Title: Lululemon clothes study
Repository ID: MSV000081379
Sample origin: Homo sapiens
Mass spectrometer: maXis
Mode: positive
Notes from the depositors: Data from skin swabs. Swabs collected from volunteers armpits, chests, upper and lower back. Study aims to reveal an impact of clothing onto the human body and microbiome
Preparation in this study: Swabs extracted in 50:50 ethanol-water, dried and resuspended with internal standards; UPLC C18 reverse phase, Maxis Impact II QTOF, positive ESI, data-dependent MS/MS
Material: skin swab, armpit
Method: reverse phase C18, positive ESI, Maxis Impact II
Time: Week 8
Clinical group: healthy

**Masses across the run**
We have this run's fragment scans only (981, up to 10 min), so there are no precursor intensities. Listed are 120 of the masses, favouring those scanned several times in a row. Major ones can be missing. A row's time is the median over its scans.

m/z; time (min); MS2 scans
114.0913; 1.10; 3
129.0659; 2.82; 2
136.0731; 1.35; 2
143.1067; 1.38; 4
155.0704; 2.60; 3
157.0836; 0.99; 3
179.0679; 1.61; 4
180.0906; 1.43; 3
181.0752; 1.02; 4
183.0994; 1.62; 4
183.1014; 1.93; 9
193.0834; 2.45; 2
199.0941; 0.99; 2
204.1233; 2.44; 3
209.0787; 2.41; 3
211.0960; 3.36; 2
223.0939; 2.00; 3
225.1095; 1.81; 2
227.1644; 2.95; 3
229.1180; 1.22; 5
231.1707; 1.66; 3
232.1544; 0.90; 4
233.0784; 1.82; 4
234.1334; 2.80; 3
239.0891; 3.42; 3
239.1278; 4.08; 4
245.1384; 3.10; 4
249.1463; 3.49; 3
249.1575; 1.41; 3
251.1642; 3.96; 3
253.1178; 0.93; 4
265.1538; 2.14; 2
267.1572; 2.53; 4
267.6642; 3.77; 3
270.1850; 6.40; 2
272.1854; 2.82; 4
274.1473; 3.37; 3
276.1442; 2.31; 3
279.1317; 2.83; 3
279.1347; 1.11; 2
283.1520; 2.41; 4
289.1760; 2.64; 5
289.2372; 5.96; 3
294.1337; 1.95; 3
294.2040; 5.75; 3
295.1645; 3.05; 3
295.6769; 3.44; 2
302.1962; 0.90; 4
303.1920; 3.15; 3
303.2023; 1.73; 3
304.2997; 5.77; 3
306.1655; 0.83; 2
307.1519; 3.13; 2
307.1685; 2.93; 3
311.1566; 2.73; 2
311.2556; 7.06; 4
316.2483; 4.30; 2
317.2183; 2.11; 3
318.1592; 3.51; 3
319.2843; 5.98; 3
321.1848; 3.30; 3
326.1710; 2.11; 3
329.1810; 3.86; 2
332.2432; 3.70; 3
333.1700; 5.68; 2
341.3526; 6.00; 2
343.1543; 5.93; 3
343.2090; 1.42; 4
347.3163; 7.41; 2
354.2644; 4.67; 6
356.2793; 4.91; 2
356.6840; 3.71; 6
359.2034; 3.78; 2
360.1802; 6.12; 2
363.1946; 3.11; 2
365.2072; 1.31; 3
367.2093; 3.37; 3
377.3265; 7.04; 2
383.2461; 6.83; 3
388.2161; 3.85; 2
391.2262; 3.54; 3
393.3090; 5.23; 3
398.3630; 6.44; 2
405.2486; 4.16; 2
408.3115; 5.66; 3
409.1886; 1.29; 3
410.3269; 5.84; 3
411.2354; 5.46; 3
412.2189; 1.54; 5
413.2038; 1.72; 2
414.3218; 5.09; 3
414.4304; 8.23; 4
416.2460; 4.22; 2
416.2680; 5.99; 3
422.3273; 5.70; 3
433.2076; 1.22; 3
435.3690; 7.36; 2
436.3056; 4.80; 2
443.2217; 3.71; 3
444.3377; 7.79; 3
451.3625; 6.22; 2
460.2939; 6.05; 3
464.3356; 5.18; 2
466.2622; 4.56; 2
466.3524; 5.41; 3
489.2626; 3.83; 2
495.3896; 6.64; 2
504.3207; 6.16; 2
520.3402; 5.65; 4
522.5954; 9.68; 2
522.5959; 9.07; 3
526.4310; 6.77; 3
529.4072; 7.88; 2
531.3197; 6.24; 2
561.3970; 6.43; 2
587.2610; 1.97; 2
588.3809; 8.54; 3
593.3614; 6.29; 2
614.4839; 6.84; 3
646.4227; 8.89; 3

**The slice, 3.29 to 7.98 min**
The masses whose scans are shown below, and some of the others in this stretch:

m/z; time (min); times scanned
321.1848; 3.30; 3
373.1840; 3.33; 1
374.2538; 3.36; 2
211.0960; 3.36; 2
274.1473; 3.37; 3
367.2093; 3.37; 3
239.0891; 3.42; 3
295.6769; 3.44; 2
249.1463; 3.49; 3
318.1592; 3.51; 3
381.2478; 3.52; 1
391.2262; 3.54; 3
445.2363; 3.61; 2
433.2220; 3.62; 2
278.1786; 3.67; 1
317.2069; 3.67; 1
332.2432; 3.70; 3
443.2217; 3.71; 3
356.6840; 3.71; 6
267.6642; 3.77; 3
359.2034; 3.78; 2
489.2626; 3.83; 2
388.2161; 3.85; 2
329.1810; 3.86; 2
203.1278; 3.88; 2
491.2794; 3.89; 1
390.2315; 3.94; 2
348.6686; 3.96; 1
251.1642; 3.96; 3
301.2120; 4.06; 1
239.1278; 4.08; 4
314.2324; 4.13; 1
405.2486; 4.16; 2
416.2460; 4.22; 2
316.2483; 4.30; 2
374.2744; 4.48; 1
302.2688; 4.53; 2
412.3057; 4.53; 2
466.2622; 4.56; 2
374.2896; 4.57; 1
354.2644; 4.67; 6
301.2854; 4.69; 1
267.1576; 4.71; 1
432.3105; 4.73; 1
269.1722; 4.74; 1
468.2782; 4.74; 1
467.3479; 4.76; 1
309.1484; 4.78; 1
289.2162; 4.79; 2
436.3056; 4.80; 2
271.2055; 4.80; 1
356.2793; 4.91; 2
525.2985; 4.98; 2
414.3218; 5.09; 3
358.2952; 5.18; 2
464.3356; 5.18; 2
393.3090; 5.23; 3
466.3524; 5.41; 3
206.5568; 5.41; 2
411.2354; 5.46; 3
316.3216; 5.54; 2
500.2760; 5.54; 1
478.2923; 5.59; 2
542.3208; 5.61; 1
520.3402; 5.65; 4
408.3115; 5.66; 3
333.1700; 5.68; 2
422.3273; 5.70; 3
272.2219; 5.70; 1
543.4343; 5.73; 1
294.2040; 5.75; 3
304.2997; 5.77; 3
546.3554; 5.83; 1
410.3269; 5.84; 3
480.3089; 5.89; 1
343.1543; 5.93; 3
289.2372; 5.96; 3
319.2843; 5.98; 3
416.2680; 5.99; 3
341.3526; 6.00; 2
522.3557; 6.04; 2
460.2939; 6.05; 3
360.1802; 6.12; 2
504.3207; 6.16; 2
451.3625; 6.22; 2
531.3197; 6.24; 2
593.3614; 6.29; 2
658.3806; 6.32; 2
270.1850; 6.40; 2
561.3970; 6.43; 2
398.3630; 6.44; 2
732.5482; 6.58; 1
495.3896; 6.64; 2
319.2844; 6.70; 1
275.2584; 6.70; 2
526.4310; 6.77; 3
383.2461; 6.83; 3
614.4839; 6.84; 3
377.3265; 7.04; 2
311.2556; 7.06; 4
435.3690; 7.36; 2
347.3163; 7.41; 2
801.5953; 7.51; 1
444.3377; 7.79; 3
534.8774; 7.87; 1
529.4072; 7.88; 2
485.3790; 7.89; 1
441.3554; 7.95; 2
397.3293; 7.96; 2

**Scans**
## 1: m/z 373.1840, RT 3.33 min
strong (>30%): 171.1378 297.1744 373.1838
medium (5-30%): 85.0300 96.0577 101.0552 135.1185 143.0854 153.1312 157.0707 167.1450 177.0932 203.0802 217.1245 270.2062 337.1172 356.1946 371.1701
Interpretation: Fragments with one fitting formula: 167.1450 C11H19O+, 135.1185 C10H15+, 85.0300 C4H5O2+.

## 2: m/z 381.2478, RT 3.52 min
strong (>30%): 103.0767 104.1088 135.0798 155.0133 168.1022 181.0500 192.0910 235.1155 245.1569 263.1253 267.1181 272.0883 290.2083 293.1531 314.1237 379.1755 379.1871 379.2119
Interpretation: Tentative composition C18H37O8+. A better scan would help confirm this. Much of the strong signal is not assigned to this ion.

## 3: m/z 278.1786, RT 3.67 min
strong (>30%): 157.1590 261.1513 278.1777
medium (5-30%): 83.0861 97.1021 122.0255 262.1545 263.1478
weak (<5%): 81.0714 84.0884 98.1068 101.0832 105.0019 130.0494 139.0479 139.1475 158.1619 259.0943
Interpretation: Composition C13H28NO3S+; not identified further. Likely class: Carboxylic acids and derivatives.
Assigned peaks: 278.1777: precursor; 261.1513: C13H25O3S+; 157.1590: C10H21O+; 139.1475: C10H19+; 105.0019: C3H5O2S+; 97.1021: C7H13+; 83.0861: C6H11+; 81.0714: C6H9+

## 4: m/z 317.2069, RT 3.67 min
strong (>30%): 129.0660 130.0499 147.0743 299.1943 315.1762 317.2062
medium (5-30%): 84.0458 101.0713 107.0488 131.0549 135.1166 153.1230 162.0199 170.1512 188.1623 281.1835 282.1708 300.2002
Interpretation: Likely formula C15H28N2O5 ([M+H]+, ion C15H29N2O5+). Likely class: Carboxylic acids and derivatives.
Chance of each structure for C15H28N2O5 [M+H]+: 3-hydroxydecanoyl glutamine, CCCCCCCC(O)CC(=O)NC(CCC(N)=O)C(=O)O (in silico) (0.09); NC(=O)CCC(NC(=O)CCCCCCCCCO)C(=O)O (in silico) (0.04); other (0.87)
Assigned peaks: 317.2062: precursor; 299.1943: C15H27N2O4+; 282.1708: C15H24NO4+; 281.1835: C15H25N2O3+; 135.1166: C10H15+; 130.0499: C5H8NO3+; 129.0660: C5H9N2O2+; 107.0488: C7H7O+; 101.0713: C4H9N2O+; 84.0458: C4H6NO+

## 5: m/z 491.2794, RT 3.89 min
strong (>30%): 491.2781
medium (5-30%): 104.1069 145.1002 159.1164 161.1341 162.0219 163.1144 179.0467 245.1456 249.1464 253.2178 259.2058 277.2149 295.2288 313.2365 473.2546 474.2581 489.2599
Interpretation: Fragments with one fitting formula: 104.1069 C5H14NO+. Possible markers: 104.1069 (choline).

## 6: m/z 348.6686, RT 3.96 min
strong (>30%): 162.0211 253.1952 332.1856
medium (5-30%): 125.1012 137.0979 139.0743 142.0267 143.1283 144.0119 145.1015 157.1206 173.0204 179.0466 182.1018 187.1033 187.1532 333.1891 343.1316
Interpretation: Fragments with one fitting formula: 137.0979 C9H13O+.

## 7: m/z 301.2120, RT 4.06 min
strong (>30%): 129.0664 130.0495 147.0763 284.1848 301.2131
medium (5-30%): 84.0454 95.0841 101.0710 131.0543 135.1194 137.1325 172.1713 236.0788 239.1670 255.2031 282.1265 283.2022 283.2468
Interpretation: Likely formula C15H28N2O4 ([M+H]+, ion C15H29N2O4+). Likely class: Carboxylic acids and derivatives.
Assigned peaks: 301.2131: precursor; 284.1848: C15H26NO4+; 283.2022: C15H27N2O3+; 239.1670: C14H23O3+; 172.1713: C10H22NO+; 147.0763: C5H11N2O3+; 137.1325: C10H17+; 130.0495: C5H8NO3+; 129.0664: C5H9N2O2+; 101.0710: C4H9N2O+; 95.0841: C7H11+; 84.0454: C4H6NO+

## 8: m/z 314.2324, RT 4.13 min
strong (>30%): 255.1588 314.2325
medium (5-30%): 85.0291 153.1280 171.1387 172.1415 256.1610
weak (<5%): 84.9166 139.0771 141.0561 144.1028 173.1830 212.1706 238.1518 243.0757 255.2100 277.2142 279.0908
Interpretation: Level 3: CAR 10:1 | C17H31NO4 | [M+H]+.
Assigned peaks: 314.2325: precursor; 255.1588: C14H23O4+; 171.1387: C10H19O2+; 153.1280: C10H17O+; 144.1028: C7H14NO2+; 141.0561: C7H9O3+; 139.0771: C8H11O2+; 85.0291: C4H5O2+

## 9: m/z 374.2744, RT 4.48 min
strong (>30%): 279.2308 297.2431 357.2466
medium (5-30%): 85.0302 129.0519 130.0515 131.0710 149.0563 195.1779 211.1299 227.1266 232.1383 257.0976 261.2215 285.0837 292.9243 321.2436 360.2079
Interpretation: Mass differences fit NH3 to 357.2466. Fragments with one fitting formula: 85.0302 C4H5O2+.

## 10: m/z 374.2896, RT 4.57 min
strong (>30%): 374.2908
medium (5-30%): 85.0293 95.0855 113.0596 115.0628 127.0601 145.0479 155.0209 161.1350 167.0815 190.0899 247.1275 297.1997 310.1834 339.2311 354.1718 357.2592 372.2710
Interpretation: [M+H]+ of CAR 13:0;O, C20H39NO5 (rule-based lipid annotation).
Assigned peaks: 374.2908: precursor; 145.0479: C6H9O4+; 113.0596: C6H9O2+; 95.0855: C7H11+; 85.0293: C4H5O2+

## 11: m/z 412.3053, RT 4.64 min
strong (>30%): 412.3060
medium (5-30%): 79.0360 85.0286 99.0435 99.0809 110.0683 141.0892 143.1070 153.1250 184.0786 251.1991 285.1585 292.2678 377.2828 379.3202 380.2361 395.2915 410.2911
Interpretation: Level 3: CAR 16:2;O | C23H41NO5 | [M+H]+.
Assigned peaks: 412.3060: precursor; 251.1991: C16H27O2+; 143.1070: C8H15O2+; 141.0892: C8H13O2+; 99.0809: C6H11O+; 99.0435: C5H7O2+; 85.0286: C4H5O2+

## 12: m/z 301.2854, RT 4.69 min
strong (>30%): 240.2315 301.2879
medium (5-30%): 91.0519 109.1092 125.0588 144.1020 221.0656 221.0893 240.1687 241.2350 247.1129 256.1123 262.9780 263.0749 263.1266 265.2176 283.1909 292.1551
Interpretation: Likely formula C17H36N2O2 ([M+H]+, ion C17H37N2O2+). A better scan would help confirm this.
Chance of each structure for C17H36N2O2 [M+H]+: lauramidopropyl dimethylamine oxide, CCCCCCCCCCCC(=O)NCCC[N+](C)(C)[O-] (0.45); other (0.55)
Assigned peaks: 301.2879: precursor; 240.2315: C15H30NO+; 144.1020: C7H14NO2+; 125.0588: C7H9O2+; 91.0519: C2H7N2O2+

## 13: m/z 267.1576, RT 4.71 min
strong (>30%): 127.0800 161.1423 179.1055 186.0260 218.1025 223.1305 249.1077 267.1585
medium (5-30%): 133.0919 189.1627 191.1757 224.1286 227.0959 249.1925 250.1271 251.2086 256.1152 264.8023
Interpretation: Tentative composition C15H23O4+. A better scan would help confirm this. Much of the strong signal is not assigned to this ion.

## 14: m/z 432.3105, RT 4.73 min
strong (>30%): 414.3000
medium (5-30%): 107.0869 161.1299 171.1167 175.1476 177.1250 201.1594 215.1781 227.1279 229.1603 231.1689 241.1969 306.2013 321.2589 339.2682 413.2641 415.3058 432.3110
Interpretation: Likely formula C26H43NO5 ([M+H-H2O]+, ion C26H42NO4+). Likely class: Steroids and steroid derivatives.
Chance of each structure: glycodeoxycholic acid, CC(CCC(=O)NCC(=O)O)C1CCC2C3CCC4CC(O)CCC4(C)C3CC(O)C12C as [M+H-H2O]+ (0.16); CC(CCC(=O)NCC(=O)O)C1CCC2C3CC=C4CC(O)CCC4(C)C3CCC12C as [M+H]+ (0.11); Glycoursodeoxycholic acid, CC(CCC(=O)NCC(=O)O)C1CCC2C3C(O)CC4CC(O)CCC4(C)C3CCC12C as [M+H-H2O]+ (0.08); Glycohyodeoxycholic acid, CC(CCC(=O)NCC(=O)O)C1CCC2C3CC(O)C4CC(O)CCC4(C)C3CCC12C as [M+H-H2O]+ (0.07); other (0.58)
Assigned peaks: 432.3110: precursor; 414.3000: C26H40NO3+; 339.2682: C24H35O+; 321.2589: C24H33+; 241.1969: C18H25+; 229.1603: C16H21O+; 227.1279: C12H19O4+; 215.1781: C16H23+; 175.1476: C13H19+; 171.1167: C13H15+; 107.0869: C8H11+

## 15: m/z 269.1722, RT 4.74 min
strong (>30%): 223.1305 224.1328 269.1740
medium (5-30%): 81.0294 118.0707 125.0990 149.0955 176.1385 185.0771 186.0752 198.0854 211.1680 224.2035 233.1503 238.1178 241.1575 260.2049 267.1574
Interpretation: Mass differences fit 2 H2O to 233.1503, C2H6O to 223.1305.

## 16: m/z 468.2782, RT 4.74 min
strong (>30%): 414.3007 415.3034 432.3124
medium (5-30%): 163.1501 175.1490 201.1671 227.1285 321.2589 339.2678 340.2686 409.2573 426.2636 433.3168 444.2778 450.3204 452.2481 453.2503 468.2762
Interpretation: Fragments with one fitting formula: 163.1501 C12H19+.

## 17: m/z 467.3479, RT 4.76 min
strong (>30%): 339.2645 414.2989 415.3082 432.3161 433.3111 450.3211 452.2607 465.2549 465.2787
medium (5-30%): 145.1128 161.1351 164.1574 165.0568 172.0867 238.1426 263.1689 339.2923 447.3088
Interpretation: Comes out with scan 14, and the two masses fit one molecule, C26H43NO5, as [M+H-H2O]+ there and [M+NH4]+ here. Likely glycodeoxycholic acid, CC(CCC(=O)NCC(=O)O)C1CCC2C3CCC4CC(O)CCC4(C)C3CC(O)C12C or a close isomer (C26H43NO5, [M+NH4]+).
Chance of each structure for C26H43NO5 [M+NH4]+: glycodeoxycholic acid, CC(CCC(=O)NCC(=O)O)C1CCC2C3CCC4CC(O)CCC4(C)C3CC(O)C12C (0.34); Glycohyodeoxycholic acid, CC(CCC(=O)NCC(=O)O)C1CCC2C3CC(O)C4CC(O)CCC4(C)C3CCC12C (0.07); Glycoursodeoxycholic acid, CC(CCC(=O)NCC(=O)O)C1CCC2C3C(O)CC4CC(O)CCC4(C)C3CCC12C (0.04); CC(CCC(=O)O)C1CCC2C3CCC4CC(OC(=O)CN)CCC4(C)C3CC(O)C12C (0.03); other (0.52)
Assigned peaks: 450.3211: C26H44NO5+; 433.3111: C25H41N2O4+; 432.3161: C26H42NO4+; 414.2989: C26H40NO3+; 238.1426: C13H20NO3+

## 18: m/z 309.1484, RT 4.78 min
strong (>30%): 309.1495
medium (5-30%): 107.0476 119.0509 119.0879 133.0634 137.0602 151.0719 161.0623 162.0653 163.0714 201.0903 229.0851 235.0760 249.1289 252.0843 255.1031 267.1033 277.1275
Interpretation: Tentative composition C20H21O3+.
Assigned peaks: 309.1495: precursor; 267.1033: C17H15O3+; 255.1031: C16H15O3+; 249.1289: C18H17O+; 235.0760: C16H11O2+; 229.0851: C14H13O3+; 201.0903: C13H13O2+; 137.0602: C8H9O2+; 133.0634: C9H9O+; 119.0509: C8H7O+; 107.0476: C7H7O+

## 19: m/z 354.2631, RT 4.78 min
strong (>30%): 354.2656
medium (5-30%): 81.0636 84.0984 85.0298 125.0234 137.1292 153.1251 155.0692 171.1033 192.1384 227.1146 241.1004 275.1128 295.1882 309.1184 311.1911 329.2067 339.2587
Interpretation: Tentative composition C20H36NO4+. A better scan would help confirm this.

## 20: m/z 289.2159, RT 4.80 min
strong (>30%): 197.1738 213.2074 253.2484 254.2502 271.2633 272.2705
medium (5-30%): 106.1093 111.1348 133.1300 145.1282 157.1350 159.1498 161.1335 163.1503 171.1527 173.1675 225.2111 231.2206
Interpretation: Composition C19H29O2+; not identified further. A better scan would help confirm this. Much of the strong signal is not assigned to this ion.

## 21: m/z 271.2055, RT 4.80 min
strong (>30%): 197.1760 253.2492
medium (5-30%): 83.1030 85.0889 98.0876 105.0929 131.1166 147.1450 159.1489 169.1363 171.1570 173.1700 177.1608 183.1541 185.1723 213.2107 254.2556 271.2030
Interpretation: Tentative composition C19H27O+. A better scan would help confirm this.

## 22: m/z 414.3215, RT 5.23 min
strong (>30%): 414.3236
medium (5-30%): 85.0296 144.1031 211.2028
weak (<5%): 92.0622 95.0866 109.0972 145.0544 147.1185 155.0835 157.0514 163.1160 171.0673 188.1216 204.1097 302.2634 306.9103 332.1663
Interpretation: Lipid: CAR 16:1;O (C23H43NO5, [M+H]+). Only the carbons, unsaturation and extra oxygens of the chain are known.
Assigned peaks: 414.3236: precursor; 157.0514: C7H9O4+; 147.1185: C11H15+; 144.1031: C7H14NO2+; 95.0866: C7H11+; 85.0296: C4H5O2+

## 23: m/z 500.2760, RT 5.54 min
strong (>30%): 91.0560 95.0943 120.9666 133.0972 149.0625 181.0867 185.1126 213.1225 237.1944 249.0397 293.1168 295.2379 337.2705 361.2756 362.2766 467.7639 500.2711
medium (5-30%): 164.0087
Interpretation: Composition C23H44NNaO7P+; not identified further. Another ion of the same compound would help confirm this.

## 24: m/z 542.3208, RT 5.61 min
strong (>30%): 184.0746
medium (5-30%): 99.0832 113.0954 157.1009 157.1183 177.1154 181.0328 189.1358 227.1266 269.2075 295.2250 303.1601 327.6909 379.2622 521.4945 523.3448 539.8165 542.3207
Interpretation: Composition C26H50NNaO7P+; not identified further. Likely class: Glycerophospholipids. Another ion of the same compound would help confirm this.
Assigned peaks: 542.3207: precursor; 269.2075: C14H30NaO3+; 157.1009: C12H13+; 113.0954: C7H13O+

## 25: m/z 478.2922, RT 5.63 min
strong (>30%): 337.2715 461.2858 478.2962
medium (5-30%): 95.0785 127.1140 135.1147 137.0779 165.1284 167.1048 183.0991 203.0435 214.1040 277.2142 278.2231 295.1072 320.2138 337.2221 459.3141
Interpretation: Level 3: LPE 18:2 | C23H44NO7P | [M+H]+.
Assigned peaks: 478.2962: precursor; 337.2715: C21H37O3+; 277.2142: C18H29O2+; 167.1048: C10H15O2+; 165.1284: C11H17O+

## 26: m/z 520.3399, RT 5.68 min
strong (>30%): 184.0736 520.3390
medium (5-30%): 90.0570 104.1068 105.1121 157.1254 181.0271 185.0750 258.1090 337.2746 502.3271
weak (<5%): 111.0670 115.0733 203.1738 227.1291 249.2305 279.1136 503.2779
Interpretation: Lipid: LPC 18:2 (C26H50NO7P, [M+H]+). Double-bond position and branching are not determined.
Assigned peaks: 520.3390: precursor; 502.3271: C26H49NO6P+; 337.2746: C21H37O3+; 258.1090: C8H21NO6P+; 227.1291: C12H19O4+; 184.0736: C5H15NO4P+; 104.1068: C5H14NO+

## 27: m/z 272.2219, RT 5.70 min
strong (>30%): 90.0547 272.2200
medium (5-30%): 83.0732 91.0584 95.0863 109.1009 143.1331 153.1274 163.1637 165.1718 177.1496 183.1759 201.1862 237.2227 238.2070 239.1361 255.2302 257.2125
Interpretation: Likely formula C15H29NO3 ([M+H]+, ion C15H30NO3+). Likely class: Carboxylic acids and derivatives.
Assigned peaks: 272.2200: precursor; 201.1862: C12H25O2+; 183.1759: C12H23O+; 177.1496: C9H21O3+; 153.1274: C10H17O+; 109.1009: C8H13+; 95.0863: C7H11+; 90.0547: C3H8NO2+

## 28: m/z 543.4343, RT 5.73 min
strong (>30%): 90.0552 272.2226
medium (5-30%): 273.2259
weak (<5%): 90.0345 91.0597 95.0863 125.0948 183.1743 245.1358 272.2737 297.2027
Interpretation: Elutes with scan 27, and together they fit one molecule, C15H29NO3, as [M+H]+ there and [2M+H]+ here. That would make the ion C30H59N2O6+.
Assigned peaks: 272.2226: C15H30NO3+; 183.1743: C12H23O+; 125.0948: C8H13O+; 95.0863: C7H11+; 90.0552: C3H8NO2+

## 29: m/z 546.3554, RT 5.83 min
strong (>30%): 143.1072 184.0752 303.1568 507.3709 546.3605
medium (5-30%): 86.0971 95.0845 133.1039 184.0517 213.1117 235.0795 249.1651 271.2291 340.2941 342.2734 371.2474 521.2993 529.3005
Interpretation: Fragments with one fitting formula: 86.0971 C5H12N+. Formula candidates: C26H54NNaO7P+ 0.16.

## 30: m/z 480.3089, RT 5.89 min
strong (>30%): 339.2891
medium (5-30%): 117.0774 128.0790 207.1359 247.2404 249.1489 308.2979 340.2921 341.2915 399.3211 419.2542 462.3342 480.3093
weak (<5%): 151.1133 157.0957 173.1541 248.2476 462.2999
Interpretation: LPE 18:1, C23H46NO7P, [M+H]+; lysophosphatidylethanolamine by its class-specific fragments. The chain is known only by its carbons and double bonds.
Assigned peaks: 480.3093: precursor; 462.2999: C23H45NO6P+; 419.2542: C21H40O6P+; 339.2891: C21H39O3+; 308.2979: C20H38NO+; 249.1489: C15H21O3+; 247.2404: C18H31+; 207.1359: C13H19O2+; 173.1541: C10H21O2+; 151.1133: C10H15O+

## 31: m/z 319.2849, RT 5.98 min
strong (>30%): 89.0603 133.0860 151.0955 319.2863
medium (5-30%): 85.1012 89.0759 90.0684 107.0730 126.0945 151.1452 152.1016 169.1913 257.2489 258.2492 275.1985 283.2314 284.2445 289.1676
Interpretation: Likely formula C18H38O4 ([M+H]+, ion C18H39O4+). Likely class: Organooxygen compounds.
Chance of each structure for C18H38O4 [M+H]+: Triethylene Glycol Monododecyl Ether, CCCCCCCCCCCCOCCOCCOCCO (0.20); other (0.80)
Assigned peaks: 319.2863: precursor; 257.2489: C16H33O2+; 151.0955: C6H15O4+; 85.1012: C6H13+

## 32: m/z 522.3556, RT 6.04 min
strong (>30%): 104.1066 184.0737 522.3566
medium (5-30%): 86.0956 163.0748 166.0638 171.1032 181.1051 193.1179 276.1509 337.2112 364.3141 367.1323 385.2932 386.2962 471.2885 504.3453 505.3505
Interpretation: Lipid: LPC 18:1 (C26H52NO7P, [M+H]+).
Assigned peaks: 522.3566: precursor; 504.3453: C26H51NO6P+; 337.2112: C16H34O5P+; 171.1032: C9H15O3+; 163.0748: C10H11O2+; 104.1066: C5H14NO+; 86.0956: C5H12N+

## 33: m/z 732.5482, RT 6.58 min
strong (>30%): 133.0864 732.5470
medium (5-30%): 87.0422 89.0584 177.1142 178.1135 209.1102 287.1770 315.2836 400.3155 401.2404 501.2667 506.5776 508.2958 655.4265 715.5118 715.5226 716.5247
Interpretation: Tentative composition C36H78NO13+.

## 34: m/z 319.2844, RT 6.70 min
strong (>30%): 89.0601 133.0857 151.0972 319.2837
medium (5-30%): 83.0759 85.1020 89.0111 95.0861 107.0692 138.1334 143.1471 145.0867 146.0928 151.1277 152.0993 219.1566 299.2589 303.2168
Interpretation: Composition C18H39O4+; not identified further. Likely class: Organooxygen compounds.
Chance of each structure for C18H38O4 [M+H]+: Triethylene Glycol Monododecyl Ether, CCCCCCCCCCCCOCCOCCOCCO (0.20); 2-[2-[2-(4-methylundecoxy)ethoxy]ethoxy]ethanol, CCCCCCCC(C)CCCOCCOCCOCCO (0.05); other (0.75)
Assigned peaks: 319.2837: precursor; 219.1566: C11H23O4+; 151.0972: C6H15O4+; 145.0867: C7H13O3+; 107.0692: C4H11O3+; 95.0861: C7H11+; 85.1020: C6H13+

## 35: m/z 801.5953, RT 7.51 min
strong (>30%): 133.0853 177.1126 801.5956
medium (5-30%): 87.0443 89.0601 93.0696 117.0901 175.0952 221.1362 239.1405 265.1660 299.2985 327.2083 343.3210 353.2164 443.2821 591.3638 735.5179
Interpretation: Fragments with one fitting formula: 89.0601 C4H9O2+, 87.0443 C4H7O2+. Possible markers: 89.0601 (polyethylene glycol unit).

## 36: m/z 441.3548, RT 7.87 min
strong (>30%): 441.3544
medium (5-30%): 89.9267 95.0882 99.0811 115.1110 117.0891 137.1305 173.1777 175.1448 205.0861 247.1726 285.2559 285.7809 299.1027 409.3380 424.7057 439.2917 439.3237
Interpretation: Fragments with one fitting formula: 173.1777 C8H21N4+.

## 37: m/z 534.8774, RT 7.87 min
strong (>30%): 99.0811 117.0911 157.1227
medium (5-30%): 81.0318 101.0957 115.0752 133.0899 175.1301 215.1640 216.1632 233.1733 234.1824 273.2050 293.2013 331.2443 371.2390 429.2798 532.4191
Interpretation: No annotation.

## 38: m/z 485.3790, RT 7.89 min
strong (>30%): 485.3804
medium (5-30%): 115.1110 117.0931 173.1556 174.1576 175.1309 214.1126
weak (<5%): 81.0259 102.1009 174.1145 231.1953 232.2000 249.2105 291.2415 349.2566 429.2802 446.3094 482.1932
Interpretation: Fragments with one fitting formula: 173.1556 C10H21O2+, 102.1009 C4H12N3+.

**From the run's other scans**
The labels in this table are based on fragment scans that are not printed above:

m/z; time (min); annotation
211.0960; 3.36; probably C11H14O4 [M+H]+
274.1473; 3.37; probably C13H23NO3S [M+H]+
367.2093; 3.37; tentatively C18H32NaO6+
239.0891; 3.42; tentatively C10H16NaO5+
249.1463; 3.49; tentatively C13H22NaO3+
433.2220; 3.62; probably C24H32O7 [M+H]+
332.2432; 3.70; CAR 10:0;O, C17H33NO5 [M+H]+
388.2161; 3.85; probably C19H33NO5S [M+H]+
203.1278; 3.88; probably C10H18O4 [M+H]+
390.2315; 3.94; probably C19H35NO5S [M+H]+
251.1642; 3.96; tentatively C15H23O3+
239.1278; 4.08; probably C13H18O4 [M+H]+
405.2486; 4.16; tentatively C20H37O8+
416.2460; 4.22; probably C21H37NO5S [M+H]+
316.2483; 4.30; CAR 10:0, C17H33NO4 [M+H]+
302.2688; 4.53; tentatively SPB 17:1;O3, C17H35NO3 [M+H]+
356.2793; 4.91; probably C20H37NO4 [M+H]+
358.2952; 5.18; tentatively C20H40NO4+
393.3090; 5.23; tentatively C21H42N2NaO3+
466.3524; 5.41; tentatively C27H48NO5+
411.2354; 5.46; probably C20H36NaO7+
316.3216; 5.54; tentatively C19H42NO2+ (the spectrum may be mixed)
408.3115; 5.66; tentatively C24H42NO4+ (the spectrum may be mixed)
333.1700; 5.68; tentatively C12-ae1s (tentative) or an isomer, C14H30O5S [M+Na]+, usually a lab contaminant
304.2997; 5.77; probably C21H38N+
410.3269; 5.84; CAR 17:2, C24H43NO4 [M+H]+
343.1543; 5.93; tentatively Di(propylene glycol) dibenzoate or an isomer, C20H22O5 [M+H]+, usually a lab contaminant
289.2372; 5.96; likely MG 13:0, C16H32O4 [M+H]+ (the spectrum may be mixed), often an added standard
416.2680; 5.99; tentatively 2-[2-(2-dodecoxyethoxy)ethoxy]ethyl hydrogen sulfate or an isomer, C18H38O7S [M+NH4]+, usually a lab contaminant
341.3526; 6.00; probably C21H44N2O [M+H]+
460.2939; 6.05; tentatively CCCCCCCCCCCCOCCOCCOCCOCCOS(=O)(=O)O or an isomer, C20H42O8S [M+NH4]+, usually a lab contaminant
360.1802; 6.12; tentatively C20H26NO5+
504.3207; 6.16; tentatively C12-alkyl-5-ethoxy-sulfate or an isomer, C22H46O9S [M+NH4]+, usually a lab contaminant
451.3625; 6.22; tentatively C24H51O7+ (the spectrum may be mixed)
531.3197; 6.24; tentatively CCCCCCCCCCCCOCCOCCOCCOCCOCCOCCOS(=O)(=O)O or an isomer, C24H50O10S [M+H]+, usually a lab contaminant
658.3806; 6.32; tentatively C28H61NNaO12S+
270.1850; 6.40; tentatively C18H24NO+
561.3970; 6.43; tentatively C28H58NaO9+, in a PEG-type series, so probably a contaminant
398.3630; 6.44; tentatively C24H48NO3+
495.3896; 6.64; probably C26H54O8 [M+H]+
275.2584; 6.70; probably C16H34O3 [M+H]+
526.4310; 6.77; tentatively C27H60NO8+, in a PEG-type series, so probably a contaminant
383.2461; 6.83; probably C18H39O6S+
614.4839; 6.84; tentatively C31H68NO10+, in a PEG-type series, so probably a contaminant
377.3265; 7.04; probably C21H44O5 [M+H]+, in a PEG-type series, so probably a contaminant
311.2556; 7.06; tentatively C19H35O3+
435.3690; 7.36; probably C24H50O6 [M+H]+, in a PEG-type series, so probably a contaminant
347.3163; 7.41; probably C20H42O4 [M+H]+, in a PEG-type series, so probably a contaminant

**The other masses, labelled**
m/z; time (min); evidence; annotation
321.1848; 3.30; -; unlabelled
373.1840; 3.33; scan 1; unlabelled
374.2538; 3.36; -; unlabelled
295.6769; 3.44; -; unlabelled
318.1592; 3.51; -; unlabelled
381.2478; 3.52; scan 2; tentatively C18H37O8+ (the spectrum may be mixed)
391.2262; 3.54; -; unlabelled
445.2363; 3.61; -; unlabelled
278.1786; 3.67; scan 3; C13H28NO3S+
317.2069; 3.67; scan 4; probably C15H28N2O5 [M+H]+
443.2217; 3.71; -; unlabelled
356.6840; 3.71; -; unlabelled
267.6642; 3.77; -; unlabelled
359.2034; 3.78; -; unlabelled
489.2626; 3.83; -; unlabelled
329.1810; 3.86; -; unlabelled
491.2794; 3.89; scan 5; unlabelled
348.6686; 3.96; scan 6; unlabelled
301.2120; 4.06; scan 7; probably C15H28N2O4 [M+H]+
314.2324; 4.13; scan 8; CAR 10:1, C17H31NO4 [M+H]+
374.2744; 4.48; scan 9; unlabelled
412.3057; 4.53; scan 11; CAR 16:2;O, C23H41NO5 [M+H]+
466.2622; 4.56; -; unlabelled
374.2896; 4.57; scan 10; CAR 13:0;O, C20H39NO5 [M+H]+
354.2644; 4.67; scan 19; tentatively C20H36NO4+
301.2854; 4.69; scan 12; probably C17H36N2O2 [M+H]+
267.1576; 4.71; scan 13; tentatively C15H23O4+ (the spectrum may be mixed)
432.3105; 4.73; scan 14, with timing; probably [M+H-H2O]+ of the molecule that gives 467.3479 (likely glycodeoxycholic acid or an isomer)
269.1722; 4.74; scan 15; unlabelled
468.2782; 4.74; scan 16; unlabelled
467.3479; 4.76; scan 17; likely glycodeoxycholic acid or an isomer, C26H43NO5 [M+NH4]+
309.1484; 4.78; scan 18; tentatively C20H21O3+
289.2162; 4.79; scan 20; probably C19H29O2+ (the spectrum may be mixed)
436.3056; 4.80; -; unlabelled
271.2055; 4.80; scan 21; tentatively C19H27O+
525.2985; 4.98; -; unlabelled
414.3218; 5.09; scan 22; CAR 16:1;O, C23H43NO5 [M+H]+
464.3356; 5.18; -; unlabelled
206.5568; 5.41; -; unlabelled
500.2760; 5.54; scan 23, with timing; probably [M+Na]+ of the molecule that gives 478.2923 (LPE 18:2)
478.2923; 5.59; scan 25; LPE 18:2, C23H44NO7P [M+H]+
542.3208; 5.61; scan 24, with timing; probably [M+Na]+ of the molecule that gives 520.3402 (LPC 18:2)
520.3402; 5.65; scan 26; LPC 18:2, C26H50NO7P [M+H]+
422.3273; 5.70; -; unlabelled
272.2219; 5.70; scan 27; probably C15H29NO3 [M+H]+
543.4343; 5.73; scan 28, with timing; probably [2M+H]+ of the molecule that gives 272.2219 (C15H29NO3)
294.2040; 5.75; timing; probably [M+Na]+ of the molecule that gives 272.2219 (C15H29NO3)
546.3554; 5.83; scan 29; unlabelled
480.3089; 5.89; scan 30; LPE 18:1, C23H46NO7P [M+H]+
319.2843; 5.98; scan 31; probably C18H38O4 [M+H]+
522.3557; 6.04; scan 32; LPC 18:1, C26H52NO7P [M+H]+
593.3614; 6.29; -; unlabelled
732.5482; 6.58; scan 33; tentatively C36H78NO13+
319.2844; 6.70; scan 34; C18H39O4+
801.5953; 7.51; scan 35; unlabelled
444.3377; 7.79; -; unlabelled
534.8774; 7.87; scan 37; unlabelled
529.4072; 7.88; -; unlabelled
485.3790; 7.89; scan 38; unlabelled
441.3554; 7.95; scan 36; unlabelled
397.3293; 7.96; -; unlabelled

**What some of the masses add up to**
- At 4.76 min, 2 masses probably come from one molecule, likely glycodeoxycholic acid or an isomer (C26H43NO5): 467.3479 [M+NH4]+ and 432.3105 [M+H-H2O]+.
- At 5.59 min, 2 masses probably come from one molecule, LPE 18:2 (C23H44NO7P): 478.2923 [M+H]+ and 500.2760 [M+Na]+.
- At 5.65 min, 2 masses probably come from one molecule, LPC 18:2 (C26H50NO7P): 520.3402 [M+H]+ and 542.3208 [M+Na]+.
- At 5.70 min, 3 masses probably come from one molecule, C15H29NO3: 272.2219 [M+H]+, 294.2040 [M+Na]+ and 543.4343 [2M+H]+.